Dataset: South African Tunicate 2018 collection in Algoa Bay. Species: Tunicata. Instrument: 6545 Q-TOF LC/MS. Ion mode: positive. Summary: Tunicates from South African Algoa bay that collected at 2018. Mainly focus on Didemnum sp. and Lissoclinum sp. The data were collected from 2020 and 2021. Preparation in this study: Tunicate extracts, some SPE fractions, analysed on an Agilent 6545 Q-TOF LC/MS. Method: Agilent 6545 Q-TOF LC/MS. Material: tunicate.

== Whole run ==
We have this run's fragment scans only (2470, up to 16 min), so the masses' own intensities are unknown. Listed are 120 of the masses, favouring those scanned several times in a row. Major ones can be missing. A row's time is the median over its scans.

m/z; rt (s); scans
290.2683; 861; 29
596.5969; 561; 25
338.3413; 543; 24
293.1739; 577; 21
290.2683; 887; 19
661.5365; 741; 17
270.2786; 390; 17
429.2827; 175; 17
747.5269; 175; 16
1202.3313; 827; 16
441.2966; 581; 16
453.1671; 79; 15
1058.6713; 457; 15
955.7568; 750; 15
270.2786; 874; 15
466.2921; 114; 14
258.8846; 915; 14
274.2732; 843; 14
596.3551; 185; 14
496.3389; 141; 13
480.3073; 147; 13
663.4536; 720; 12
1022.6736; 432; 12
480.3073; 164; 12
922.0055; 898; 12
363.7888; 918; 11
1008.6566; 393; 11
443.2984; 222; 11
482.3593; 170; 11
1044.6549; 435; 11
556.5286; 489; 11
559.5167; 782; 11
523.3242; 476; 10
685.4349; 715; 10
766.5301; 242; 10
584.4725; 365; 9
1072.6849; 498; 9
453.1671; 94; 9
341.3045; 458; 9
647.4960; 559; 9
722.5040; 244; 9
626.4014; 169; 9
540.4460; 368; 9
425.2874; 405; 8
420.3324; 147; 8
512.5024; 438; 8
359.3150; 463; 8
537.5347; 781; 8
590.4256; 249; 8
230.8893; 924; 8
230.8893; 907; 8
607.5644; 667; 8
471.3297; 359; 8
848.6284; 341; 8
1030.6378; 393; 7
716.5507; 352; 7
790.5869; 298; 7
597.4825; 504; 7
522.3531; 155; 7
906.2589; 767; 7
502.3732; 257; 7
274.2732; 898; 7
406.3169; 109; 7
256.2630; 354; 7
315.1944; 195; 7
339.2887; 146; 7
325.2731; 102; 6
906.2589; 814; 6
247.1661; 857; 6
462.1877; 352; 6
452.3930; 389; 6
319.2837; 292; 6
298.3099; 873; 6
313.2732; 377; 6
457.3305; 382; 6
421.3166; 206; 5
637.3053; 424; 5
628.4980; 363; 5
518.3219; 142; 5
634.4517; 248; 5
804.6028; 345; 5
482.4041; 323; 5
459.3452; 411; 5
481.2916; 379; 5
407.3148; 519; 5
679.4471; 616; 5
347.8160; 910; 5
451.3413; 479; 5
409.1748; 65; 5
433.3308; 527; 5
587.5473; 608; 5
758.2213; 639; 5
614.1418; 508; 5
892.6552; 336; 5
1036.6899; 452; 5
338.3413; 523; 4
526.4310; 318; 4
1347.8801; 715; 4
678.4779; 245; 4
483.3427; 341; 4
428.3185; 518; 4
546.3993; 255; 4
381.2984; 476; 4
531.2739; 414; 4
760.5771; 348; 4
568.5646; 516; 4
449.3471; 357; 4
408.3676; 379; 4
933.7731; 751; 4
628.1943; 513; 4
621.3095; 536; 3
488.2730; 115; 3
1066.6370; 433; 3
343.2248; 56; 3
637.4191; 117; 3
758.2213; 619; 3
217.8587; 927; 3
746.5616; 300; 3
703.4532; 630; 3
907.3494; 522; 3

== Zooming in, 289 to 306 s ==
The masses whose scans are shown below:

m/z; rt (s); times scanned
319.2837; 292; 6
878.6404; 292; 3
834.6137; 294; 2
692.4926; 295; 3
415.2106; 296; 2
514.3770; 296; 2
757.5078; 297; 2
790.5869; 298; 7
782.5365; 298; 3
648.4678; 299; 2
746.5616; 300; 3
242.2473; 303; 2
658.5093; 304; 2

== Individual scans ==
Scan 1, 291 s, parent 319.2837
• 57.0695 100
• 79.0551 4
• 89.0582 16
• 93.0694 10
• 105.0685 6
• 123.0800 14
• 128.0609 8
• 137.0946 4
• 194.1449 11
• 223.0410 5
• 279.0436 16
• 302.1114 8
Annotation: [M+H]+ of C18H38O4; a weak lead is Triethylene Glycol Monododecyl Ether, CCCCCCCCCCCCOCCOCCOCCO or something close to it.
Peaks: m/z 123.0800 C8H11O+; m/z 93.0694 C7H9+; m/z 57.0695 C4H9+

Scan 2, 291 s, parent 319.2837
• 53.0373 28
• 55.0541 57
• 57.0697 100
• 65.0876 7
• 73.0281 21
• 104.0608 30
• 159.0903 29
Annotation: [M+H]+ of C18H38O4; a weak lead is Triethylene Glycol Monododecyl Ether, CCCCCCCCCCCCOCCOCCOCCO or something close to it.
Peaks: m/z 73.0281 C3H5O2+; m/z 57.0697 C4H9+; m/z 55.0541 C4H7+
Ranked candidates for C18H38O4 [M+H]+: Triethylene Glycol Monododecyl Ether, CCCCCCCCCCCCOCCOCCOCCO: 0.49; none of these: 0.51

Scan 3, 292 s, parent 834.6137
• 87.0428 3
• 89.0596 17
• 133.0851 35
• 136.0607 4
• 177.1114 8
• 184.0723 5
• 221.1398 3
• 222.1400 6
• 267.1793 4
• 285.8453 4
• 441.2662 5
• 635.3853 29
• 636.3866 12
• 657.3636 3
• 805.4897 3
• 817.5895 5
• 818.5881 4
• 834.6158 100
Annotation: C41H88NO15+; most likely C41H84O15 as [M+NH4]+. No structure assigned. This scan alone may not settle the call.
Peaks: m/z 834.6158 C41H88NO15+ (precursor); m/z 817.5895 C41H85O15+ (loss of NH3); m/z 635.3853 C28H59O15+ (loss of C13H29N); m/z 267.1793 C12H27O6+; m/z 222.1400 C17H18+•; m/z 221.1398 C13H19NO2+•; m/z 177.1114 C8H17O4+; m/z 133.0851 C6H13O3+; m/z 89.0596 C4H9O2+
Ranked candidates for C41H84O15 [M+NH4]+: CCCCCCCCCCCCCOCCOCCOCCOCCOCCOCCOCCOCCOCCOCCOCCOCCOCCOCCO: 0.22; CC(C)CCCCCCCCCCOCCOCCOCCOCCOCCOCCOCCOCCOCCOCCOCCOCCOCCOCCO: 0.05; none of these: 0.73

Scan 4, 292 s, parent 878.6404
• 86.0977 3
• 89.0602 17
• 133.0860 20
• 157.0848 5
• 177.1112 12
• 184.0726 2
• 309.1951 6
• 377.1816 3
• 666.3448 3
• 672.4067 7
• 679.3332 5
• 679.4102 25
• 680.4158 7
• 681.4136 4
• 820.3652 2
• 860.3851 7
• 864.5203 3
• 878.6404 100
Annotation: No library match. Formula: undetermined. By mass alone: 133.0860 C6H13O3+, 89.0602 C4H9O2+.

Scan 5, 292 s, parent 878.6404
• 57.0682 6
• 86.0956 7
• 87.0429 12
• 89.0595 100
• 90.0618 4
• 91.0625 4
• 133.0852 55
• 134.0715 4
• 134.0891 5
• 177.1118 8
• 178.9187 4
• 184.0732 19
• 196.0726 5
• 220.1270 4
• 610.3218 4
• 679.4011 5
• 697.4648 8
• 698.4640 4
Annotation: Ion formula probably C43H92NO16+.
Peaks: m/z 177.1118 C8H17O4+; m/z 133.0852 C6H13O3+; m/z 89.0595 C4H9O2+
Ranked candidates for C43H88O16 [M+NH4]+: CCCCCCCCCCCCCOCCOCCOCCOCCOCCOCCOCCOCCOCCOCCOCCOCCOCCOCCOCCO: 0.33; none of these: 0.67

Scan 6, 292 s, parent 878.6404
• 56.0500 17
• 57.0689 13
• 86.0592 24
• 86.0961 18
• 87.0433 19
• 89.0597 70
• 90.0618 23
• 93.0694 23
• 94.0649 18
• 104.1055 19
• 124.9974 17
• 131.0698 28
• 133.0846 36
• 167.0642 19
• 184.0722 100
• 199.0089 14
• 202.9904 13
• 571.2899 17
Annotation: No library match. Formula: undetermined. By mass alone: 94.0649 C6H8N+, 93.0694 C7H9+, 89.0597 C4H9O2+, 87.0433 C4H7O2+, 86.0961 C5H12N+, 86.0592 C4H8NO+, 56.0500 C3H6N+.

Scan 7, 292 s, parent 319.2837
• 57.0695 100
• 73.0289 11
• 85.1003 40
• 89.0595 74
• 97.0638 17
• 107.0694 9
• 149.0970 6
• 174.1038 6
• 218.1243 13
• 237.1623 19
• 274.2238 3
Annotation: C18H39O4+; most likely C18H38O4 as [M+H]+. No structure assigned.
Peaks: m/z 107.0694 C4H11O3+; m/z 97.0638 C6H9O+; m/z 85.1003 C6H13+; m/z 73.0289 C3H5O2+; m/z 57.0695 C4H9+

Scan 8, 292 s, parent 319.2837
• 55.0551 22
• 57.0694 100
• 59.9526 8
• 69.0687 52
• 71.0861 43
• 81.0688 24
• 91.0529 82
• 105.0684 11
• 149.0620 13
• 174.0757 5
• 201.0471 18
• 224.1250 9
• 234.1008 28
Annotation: Composition C18H39O4+; not identified further.

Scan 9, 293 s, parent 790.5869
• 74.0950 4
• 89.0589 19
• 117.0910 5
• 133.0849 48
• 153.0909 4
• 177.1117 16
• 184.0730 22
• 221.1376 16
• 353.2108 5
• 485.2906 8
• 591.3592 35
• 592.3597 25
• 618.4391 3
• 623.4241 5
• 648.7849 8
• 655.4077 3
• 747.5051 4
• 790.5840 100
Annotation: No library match. Formula: undetermined. By mass alone: 117.0910 C6H13O2+, 89.0589 C4H9O2+.

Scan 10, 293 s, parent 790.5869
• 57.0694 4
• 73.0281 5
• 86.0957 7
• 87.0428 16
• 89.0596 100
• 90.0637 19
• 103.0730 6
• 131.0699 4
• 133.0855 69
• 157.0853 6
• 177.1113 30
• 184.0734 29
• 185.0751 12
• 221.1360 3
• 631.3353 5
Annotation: Ion formula probably C39H84NO14+. This scan alone may not settle the call.
Peaks: m/z 177.1113 C8H17O4+; m/z 157.0853 C8H13O3+; m/z 133.0855 C6H13O3+; m/z 131.0699 C6H11O3+; m/z 89.0596 C4H9O2+; m/z 73.0281 C3H5O2+; m/z 57.0694 C4H9+
Ranked candidates for C39H80O14 [M+NH4]+: CCCCCCCCCCCCCOCCOCCOCCOCCOCCOCCOCCOCCOCCOCCOCCOCCOCCO: 0.19; none of these: 0.81

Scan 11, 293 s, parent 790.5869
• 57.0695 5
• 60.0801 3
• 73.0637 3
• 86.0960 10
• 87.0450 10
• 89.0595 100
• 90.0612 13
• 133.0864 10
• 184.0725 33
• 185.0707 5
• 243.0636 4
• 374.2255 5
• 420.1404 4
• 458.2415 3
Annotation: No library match. Formula: undetermined. By mass alone: 133.0864 C6H13O3+, 89.0595 C4H9O2+, 86.0960 C5H12N+, 57.0695 C4H9+.

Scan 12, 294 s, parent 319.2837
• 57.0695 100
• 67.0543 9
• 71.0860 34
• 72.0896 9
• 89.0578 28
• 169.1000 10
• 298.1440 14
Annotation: C18H39O4+; most likely C18H38O4 as [M+H]+. No structure assigned.
Peaks: m/z 71.0860 C5H11+; m/z 67.0543 C5H7+; m/z 57.0695 C4H9+

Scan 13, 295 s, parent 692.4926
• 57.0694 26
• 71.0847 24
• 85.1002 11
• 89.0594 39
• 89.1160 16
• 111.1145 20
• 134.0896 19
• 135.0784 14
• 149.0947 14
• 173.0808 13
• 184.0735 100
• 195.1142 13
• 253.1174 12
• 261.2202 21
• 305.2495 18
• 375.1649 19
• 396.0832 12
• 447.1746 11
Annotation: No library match. Formula: undetermined. By mass alone: 89.0594 C4H9O2+, 71.0847 C5H11+, 57.0694 C4H9+.

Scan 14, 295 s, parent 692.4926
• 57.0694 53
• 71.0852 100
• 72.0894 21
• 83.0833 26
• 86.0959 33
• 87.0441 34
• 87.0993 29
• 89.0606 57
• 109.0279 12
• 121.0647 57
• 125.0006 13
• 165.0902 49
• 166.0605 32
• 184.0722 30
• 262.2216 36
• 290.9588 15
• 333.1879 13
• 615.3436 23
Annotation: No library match. Formula: undetermined. By mass alone: 87.0441 C4H7O2+, 86.0959 C5H12N+, 71.0852 C5H11+, 57.0694 C4H9+.

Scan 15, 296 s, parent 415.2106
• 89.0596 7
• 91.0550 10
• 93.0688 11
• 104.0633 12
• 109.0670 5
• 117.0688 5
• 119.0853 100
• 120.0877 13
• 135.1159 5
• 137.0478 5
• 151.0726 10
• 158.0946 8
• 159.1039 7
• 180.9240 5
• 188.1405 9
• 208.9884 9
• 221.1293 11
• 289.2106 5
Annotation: Ion formula probably C22H32NaO6+.
Peaks: m/z 151.0726 C7H12NaO2+; m/z 135.1159 C10H15+; m/z 119.0853 C9H11+; m/z 117.0688 C9H9+; m/z 91.0550 C7H7+

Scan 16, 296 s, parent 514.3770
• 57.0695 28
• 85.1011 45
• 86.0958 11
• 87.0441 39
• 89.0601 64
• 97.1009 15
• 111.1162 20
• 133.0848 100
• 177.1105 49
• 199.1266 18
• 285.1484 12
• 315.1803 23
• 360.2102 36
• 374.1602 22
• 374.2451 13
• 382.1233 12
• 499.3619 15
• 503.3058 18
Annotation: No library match. Formula: undetermined. By mass alone: 111.1162 C8H15+, 97.1009 C7H13+, 89.0601 C4H9O2+, 87.0441 C4H7O2+, 86.0958 C5H12N+, 85.1011 C6H13+, 57.0695 C4H9+.

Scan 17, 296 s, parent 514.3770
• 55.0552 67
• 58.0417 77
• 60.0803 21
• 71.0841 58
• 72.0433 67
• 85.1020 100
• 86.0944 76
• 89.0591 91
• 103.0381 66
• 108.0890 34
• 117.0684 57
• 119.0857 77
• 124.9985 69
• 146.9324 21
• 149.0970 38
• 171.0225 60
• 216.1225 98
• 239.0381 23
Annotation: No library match. Formula: undetermined. By mass alone: 119.0857 C9H11+, 103.0381 C4H7O3+, 89.0591 C4H9O2+, 85.1020 C6H13+, 60.0803 C3H10N+.

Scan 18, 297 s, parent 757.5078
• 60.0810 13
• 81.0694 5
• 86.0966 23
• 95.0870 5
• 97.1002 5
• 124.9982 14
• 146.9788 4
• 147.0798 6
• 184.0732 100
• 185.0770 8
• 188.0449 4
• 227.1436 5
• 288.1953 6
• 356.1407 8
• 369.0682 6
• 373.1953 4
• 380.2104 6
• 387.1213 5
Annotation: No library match. Formula: undetermined. By mass alone: 86.0966 C5H12N+, 81.0694 C6H9+, 60.0810 C3H10N+.

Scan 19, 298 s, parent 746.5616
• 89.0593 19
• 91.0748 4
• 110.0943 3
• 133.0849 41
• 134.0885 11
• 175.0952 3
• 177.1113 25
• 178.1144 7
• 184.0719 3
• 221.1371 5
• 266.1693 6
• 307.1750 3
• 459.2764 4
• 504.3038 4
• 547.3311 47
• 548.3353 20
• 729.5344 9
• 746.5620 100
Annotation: C37H80NO13+; most likely C37H76O13 as [M+NH4]+. No structure assigned.
Peaks: m/z 746.5620 C37H80NO13+ (precursor); m/z 729.5344 C37H77O13+ (loss of NH3); m/z 547.3311 C24H51O13+ (loss of C13H29N); m/z 504.3038 C21H46NO12+; m/z 307.1750 C14H27O7+; m/z 221.1371 C10H21O5+; m/z 177.1113 C8H17O4+; m/z 133.0849 C6H13O3+; m/z 91.0748 C4H11O2+; m/z 89.0593 C4H9O2+
Ranked candidates for C37H76O13 [M+NH4]+: CCCCCCCCCCCCCOCCOCCOCCOCCOCCOCCOCCOCCOCCOCCOCCOCCO: 0.09; CCCCCCCCCCCC(C)OCCOCCOCCOCCOCCOCCOCCOCCOCCOCCOCCOCCO (in silico): 0.06; none of these: 0.85

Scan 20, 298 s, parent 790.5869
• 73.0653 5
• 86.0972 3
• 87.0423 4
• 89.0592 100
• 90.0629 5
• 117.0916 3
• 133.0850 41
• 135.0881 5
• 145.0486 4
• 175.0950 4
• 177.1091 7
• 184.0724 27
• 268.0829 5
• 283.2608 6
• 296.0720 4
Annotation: C39H84NO14+; most likely C39H80O14 as [M+NH4]+. No structure assigned. This scan alone may not settle the call.
Peaks: m/z 268.0829 C12H14NO6+; m/z 133.0850 C6H13O3+; m/z 89.0592 C4H9O2+; m/z 73.0653 C4H9O+
Ranked candidates for C39H80O14 [M+NH4]+: CCCCCCCCCCCCCOCCOCCOCCOCCOCCOCCOCCOCCOCCOCCOCCOCCOCCO: 0.19; none of these: 0.81

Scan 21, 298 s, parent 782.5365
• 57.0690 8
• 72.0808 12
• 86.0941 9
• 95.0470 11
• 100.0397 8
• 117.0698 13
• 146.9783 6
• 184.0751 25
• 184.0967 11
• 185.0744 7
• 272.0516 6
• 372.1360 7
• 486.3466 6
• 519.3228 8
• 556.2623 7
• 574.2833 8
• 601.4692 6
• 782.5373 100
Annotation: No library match. Formula: undetermined. By mass alone: 117.0698 C9H9+, 100.0397 C4H6NO2+, 72.0808 C4H10N+, 57.0690 C4H9+.

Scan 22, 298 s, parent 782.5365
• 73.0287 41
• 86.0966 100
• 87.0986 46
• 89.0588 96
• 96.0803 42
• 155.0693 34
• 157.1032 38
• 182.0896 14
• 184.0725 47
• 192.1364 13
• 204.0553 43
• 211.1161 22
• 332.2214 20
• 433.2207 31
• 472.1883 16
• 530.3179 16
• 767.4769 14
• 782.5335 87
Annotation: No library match. Formula: undetermined. By mass alone: 96.0803 C6H10N+, 89.0588 C4H9O2+, 86.0966 C5H12N+, 73.0287 C3H5O2+.

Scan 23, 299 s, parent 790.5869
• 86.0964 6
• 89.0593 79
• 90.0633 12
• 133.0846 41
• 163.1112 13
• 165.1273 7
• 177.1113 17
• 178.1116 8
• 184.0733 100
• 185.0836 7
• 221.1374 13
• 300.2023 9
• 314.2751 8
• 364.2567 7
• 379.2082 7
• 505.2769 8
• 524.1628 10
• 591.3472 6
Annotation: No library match. Formula: undetermined. By mass alone: 89.0593 C4H9O2+, 86.0964 C5H12N+.

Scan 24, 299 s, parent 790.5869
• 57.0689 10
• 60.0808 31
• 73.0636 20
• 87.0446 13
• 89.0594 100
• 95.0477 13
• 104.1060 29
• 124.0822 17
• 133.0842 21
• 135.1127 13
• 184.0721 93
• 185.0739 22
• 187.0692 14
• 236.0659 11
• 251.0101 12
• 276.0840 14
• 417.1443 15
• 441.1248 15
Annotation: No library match. Formula: undetermined. By mass alone: 135.1127 C5H15N2O2+, 104.1060 C5H14NO+, 89.0594 C4H9O2+, 87.0446 C4H7O2+, 60.0808 C3H10N+.

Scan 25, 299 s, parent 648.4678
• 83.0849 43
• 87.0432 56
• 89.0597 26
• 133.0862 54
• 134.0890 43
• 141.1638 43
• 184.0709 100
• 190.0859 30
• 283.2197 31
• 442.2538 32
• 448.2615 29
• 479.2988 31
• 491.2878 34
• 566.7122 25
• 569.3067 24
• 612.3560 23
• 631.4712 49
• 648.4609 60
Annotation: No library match. Formula: undetermined. By mass alone: 141.1638 C10H21+, 133.0862 C6H13O3+, 89.0597 C4H9O2+, 87.0432 C4H7O2+, 83.0849 C6H11+.

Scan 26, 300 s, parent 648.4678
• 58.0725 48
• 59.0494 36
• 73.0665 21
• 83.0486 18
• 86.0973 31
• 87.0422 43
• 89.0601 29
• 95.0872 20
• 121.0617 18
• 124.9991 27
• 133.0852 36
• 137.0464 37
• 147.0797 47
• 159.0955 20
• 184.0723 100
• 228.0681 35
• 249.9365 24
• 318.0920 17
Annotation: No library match. Formula: undetermined. By mass alone: 89.0601 C4H9O2+, 59.0494 C3H7O+.

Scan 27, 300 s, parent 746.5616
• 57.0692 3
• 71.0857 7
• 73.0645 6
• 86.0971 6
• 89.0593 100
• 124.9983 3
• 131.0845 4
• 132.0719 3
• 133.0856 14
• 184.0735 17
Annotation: Ion formula probably C37H80NO13+. Class: Organooxygen compounds.
Peaks: m/z 133.0856 C6H13O3+; m/z 89.0593 C4H9O2+; m/z 73.0645 C4H9O+; m/z 71.0857 C5H11+
Ranked candidates for C37H76O13 [M+NH4]+: CCCCCCCCCCCCCOCCOCCOCCOCCOCCOCCOCCOCCOCCOCCOCCOCCO: 0.16; CCCCCCCCCCCC(C)OCCOCCOCCOCCOCCOCCOCCOCCOCCOCCOCCOCCO (in silico): 0.06; none of these: 0.78

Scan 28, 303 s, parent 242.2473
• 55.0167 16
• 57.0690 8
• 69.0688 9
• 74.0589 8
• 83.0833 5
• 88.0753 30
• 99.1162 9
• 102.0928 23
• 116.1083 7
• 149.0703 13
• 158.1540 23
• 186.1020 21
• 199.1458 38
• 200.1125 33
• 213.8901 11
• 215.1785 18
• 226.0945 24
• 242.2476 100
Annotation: Ion formula probably C15H32NO+. This scan alone may not settle the call.

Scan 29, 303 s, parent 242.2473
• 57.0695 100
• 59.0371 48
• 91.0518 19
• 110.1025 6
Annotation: C15H32NO+; most likely C15H31NO as [M+H]+. No structure assigned.
Peaks: m/z 57.0695 C4H9+ (loss of C11H23NO)
Ranked candidates for C15H31NO [M+H]+: N-tridecylacetamide, CCCCCCCCCCCCCNC(C)=O: 0.28; octapinol, CCCC(CCC)CC1CCN(CCO)CC1: 0.05; none of these: 0.67

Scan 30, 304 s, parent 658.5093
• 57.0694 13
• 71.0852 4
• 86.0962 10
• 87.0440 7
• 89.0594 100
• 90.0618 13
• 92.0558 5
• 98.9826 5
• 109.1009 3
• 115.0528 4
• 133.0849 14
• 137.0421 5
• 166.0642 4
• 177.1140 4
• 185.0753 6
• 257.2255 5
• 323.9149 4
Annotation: C33H72NO11+; most likely C33H68O11 as [M+NH4]+. No structure assigned. Class: Organooxygen compounds.
Peaks: m/z 257.2255 C19H29+; m/z 133.0849 C6H13O3+; m/z 89.0594 C4H9O2+; m/z 87.0440 C4H7O2+; m/z 57.0694 C4H9+
Ranked candidates for C33H68O11 [M+NH4]+: C13-Alcohol-10-ethoxylate, CCCCCCCCCCCCCOCCOCCOCCOCCOCCOCCOCCOCCOCCOCCO: 0.52; CC(C)CCCCCCCCCCOCCOCCOCCOCCOCCOCCOCCOCCOCCOCCO: 0.05; none of these: 0.43

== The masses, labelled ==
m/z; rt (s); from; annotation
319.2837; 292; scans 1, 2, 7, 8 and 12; tentatively Triethylene Glycol Monododecyl Ether or an isomer, C18H38O4 [M+H]+, usually a lab contaminant
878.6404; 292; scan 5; tentatively C43H92NO16+
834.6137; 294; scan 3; probably C41H84O15 [M+NH4]+
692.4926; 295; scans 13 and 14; not assigned
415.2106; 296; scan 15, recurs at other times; tentatively C22H32NaO6+ (perhaps background, or a peak's tail)
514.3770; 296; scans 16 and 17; not assigned
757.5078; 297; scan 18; not assigned
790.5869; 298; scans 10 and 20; probably C39H80O14 [M+NH4]+
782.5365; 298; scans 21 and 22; not assigned
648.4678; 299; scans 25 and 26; not assigned
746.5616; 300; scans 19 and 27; probably C37H76O13 [M+NH4]+
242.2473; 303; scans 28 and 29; probably C15H31NO [M+H]+
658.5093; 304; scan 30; probably C33H68O11 [M+NH4]+